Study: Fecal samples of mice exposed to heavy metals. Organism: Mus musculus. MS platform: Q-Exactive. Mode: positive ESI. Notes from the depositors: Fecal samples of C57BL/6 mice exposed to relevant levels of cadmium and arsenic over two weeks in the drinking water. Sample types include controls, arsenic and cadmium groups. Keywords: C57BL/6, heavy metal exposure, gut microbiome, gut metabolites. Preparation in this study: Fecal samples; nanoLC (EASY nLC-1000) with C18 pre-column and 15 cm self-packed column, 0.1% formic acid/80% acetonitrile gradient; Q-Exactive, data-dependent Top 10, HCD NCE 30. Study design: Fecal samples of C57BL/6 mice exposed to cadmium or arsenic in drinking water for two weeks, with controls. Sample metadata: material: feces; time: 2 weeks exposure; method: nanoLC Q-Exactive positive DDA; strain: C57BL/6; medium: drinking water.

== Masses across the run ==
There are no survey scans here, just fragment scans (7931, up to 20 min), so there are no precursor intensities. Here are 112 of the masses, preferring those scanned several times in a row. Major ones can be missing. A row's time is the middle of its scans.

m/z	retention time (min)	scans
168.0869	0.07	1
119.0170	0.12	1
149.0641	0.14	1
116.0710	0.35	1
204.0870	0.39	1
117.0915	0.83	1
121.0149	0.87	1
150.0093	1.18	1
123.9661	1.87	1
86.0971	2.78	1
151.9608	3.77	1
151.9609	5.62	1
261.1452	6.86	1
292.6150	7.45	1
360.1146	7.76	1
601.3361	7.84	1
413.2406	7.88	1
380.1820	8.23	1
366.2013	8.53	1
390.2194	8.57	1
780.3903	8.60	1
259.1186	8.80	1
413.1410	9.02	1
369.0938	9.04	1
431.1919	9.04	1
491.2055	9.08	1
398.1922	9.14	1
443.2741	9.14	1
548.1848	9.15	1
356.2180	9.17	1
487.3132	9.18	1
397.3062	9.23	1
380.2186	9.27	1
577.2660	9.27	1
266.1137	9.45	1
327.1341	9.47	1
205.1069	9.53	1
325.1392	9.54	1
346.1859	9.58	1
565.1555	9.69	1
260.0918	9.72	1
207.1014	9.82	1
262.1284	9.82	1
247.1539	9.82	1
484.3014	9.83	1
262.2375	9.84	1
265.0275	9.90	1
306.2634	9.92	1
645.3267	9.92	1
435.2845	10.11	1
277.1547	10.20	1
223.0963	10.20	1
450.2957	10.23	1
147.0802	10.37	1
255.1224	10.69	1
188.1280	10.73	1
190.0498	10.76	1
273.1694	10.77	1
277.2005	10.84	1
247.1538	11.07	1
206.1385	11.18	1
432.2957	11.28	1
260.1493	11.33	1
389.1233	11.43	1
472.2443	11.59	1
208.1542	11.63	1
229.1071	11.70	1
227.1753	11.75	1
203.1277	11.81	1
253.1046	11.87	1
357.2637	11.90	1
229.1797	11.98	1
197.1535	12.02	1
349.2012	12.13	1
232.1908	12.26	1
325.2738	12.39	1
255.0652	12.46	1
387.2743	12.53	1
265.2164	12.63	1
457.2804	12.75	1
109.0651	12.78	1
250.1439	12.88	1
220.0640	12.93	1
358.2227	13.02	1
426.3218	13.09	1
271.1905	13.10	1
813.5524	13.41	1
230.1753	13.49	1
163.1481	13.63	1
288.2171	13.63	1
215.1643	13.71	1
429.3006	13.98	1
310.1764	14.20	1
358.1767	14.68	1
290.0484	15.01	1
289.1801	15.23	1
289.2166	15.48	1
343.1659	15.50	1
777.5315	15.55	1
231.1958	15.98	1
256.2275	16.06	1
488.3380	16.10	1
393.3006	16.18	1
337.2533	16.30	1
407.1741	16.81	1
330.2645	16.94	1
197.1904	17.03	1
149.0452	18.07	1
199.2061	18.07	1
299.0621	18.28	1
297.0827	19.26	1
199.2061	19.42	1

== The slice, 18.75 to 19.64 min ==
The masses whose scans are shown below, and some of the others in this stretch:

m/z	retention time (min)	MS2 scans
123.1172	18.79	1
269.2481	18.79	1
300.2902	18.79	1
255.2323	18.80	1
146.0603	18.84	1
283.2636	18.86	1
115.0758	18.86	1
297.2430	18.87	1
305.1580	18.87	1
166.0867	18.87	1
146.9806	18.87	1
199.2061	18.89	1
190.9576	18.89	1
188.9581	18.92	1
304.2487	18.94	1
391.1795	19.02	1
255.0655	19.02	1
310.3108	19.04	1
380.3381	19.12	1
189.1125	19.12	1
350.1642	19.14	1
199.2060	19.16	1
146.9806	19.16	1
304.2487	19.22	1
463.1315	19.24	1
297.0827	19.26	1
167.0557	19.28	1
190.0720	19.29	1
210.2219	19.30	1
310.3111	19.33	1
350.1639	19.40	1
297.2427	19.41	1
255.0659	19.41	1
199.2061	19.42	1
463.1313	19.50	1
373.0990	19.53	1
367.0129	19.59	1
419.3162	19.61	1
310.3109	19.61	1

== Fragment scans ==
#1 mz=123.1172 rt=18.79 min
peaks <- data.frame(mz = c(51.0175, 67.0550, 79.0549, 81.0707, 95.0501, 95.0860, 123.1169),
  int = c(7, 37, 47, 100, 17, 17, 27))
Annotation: The ion is C9H15+. Estimated probability 1.00.

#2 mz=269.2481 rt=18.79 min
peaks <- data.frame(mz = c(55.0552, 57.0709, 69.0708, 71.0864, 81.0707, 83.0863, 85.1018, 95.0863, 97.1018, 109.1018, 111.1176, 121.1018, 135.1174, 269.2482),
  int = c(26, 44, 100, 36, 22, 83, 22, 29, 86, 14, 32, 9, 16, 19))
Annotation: The ion is C17H33O2+. Estimated probability 1.00.
Chance of each structure: [(Z)-pentadec-11-enyl] acetate, CCCC=CCCCCCCCCCCOC(C)=O as [M+H]+ 9% | CCCCCCCCCCCCCC(O)COC(C)=O as [M+H-H2O]+ (in silico) 4% | none of these 87%

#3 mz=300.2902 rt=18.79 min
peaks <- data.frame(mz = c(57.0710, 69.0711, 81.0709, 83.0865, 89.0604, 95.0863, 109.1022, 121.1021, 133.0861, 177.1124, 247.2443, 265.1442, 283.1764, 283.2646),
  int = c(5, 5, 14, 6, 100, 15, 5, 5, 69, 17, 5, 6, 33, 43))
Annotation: The ion is C18H38NO2+. Estimated probability 1.00.

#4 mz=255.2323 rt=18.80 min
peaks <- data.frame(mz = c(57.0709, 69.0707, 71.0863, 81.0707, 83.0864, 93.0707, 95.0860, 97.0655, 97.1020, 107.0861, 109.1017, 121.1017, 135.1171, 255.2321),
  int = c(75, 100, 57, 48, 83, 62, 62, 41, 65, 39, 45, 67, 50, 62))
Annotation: The ion is C16H31O2+. Estimated probability 1.00. Likely class: Fatty Acyls.

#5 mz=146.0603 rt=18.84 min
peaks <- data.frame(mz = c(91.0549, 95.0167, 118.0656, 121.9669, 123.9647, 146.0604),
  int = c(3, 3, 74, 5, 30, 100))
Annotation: The ion is C9H8NO+. Estimated probability 1.00.

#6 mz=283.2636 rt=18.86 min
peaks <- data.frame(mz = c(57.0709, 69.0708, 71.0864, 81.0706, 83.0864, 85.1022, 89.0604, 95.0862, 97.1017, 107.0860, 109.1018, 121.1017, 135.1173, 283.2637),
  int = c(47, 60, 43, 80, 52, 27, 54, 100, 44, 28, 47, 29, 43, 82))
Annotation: The ion is C18H35O2+. Estimated probability 1.00.

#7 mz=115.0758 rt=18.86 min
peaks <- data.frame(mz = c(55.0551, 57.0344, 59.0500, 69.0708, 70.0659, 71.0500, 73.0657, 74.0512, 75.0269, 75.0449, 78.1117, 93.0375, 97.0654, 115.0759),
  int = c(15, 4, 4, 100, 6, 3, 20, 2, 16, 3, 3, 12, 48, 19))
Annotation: Ion C6H11O2+, likely [M+H]+ of C6H10O2; structure open. Estimated probability 0.98.
Chance of each structure for C6H10O2 [M+H]+: hex-4-enoic acid, CC=CCCC(=O)O 7% | 4-methyl-4-pentenoic acid, C=C(C)CCC(=O)O 5% | Hexane-2,5-dione, CC(=O)CCC(C)=O 5% | none of these 83%

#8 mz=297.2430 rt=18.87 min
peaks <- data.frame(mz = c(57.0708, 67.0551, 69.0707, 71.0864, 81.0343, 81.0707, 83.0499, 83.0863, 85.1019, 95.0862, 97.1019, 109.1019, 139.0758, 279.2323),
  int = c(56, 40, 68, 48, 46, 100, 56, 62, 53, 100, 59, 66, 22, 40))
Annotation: The ion is C18H33O3+. Estimated probability 1.00.

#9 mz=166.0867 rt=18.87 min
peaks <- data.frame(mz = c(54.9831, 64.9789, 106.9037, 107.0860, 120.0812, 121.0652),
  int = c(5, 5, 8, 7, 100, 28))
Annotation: Mass differences fit CH3NO to 121.0652, CH2O2 to 120.0812. Tentatively Phenylalanine, NC(Cc1ccccc1)C(=O)O (C9H11NO2, [M+H]+). Estimated probability 0.52.
Chance of each structure for C9H11NO2 [M+H]+: Phenylalanine, NC(Cc1ccccc1)C(=O)O 52% | Atrolactamide, CC(O)(C(N)=O)c1ccccc1 3% | none of these 45%

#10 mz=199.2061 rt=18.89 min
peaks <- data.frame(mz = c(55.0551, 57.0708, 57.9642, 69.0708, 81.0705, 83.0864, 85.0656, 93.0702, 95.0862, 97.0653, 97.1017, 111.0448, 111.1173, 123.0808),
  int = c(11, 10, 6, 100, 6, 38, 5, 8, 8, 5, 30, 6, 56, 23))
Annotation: Ion C13H27O+, likely [M+H]+ of C13H26O; structure open. Estimated probability 0.94.

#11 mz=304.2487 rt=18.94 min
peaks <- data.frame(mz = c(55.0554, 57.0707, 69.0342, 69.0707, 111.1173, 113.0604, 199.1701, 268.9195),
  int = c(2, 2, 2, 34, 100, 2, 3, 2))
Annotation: The ion is C16H34NO4+. Estimated probability 1.00. Likely class: Carboxylic acids and derivatives.

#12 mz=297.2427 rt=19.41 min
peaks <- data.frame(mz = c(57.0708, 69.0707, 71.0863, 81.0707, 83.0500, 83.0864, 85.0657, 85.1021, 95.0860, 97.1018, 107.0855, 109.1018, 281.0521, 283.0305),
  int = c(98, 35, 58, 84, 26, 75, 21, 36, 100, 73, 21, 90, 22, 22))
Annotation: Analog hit: 9,10-Dihydroxystearic acid | CCCCCCCCC(O)C(O)CCCCCCCC(=O)O | [M+H-2H2O]+ | delta +15.9949 | +O. Ion formula C18H33O3+. The scaffold is a hypothesis.

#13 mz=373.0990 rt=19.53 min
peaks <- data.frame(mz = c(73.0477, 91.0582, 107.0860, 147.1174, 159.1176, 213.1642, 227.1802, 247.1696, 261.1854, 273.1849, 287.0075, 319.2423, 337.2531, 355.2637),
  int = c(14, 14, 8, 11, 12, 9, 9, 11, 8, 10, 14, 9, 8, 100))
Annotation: Low-mass fragments fit 159.1176 C12H15+, 147.1174 C11H15+, 107.0860 C8H11+.

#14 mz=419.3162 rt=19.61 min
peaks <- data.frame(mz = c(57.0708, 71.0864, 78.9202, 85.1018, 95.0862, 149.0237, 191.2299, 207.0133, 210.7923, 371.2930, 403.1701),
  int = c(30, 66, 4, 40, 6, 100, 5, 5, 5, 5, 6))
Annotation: Level 4: C26H42O4 | [M+H]+.

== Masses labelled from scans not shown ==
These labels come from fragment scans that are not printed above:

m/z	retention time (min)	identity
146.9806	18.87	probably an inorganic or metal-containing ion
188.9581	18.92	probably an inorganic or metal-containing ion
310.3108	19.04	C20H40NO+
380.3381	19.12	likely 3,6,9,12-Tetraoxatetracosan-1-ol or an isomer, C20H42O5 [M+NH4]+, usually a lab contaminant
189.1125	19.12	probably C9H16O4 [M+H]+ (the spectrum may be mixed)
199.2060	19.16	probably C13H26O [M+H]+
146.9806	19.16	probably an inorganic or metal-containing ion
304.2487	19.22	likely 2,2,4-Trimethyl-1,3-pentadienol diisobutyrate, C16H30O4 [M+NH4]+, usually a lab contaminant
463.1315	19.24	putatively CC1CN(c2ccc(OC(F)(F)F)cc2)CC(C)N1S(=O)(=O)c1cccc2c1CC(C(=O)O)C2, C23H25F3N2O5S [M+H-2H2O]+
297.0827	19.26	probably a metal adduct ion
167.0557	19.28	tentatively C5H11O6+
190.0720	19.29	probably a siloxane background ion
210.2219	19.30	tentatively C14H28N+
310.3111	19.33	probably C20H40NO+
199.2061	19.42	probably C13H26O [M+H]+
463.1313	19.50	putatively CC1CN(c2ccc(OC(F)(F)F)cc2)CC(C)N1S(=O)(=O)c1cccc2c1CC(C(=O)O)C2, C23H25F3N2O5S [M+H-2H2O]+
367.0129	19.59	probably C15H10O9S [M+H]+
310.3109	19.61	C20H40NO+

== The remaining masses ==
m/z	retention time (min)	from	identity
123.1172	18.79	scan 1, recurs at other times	C9H15+ (perhaps background, or a peak's tail)
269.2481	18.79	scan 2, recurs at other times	C17H33O2+ (perhaps background, or a peak's tail)
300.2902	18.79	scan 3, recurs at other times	C18H38NO2+ (perhaps background, or a peak's tail)
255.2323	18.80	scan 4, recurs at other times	C16H31O2+ (perhaps background, or a peak's tail)
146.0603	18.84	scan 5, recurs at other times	C9H8NO+ (perhaps background, or a peak's tail)
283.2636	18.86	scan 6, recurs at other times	C18H35O2+ (perhaps background, or a peak's tail)
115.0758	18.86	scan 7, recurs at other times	probably C6H10O2 [M+H]+ (perhaps background, or a peak's tail)
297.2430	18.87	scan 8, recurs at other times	C18H33O3+ (perhaps background, or a peak's tail)
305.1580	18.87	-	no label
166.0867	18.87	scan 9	tentatively Phenylalanine, C9H11NO2 [M+H]+
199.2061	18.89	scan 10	probably C13H26O [M+H]+
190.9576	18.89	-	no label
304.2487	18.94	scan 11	C16H34NO4+
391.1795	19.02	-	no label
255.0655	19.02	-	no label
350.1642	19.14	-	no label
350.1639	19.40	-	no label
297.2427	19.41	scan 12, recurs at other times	C18H33O3+ (perhaps background, or a peak's tail)
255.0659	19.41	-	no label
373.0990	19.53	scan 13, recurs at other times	no label (perhaps background, or a peak's tail)
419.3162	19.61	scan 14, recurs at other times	probably C26H42O4 [M+H]+ (perhaps background, or a peak's tail)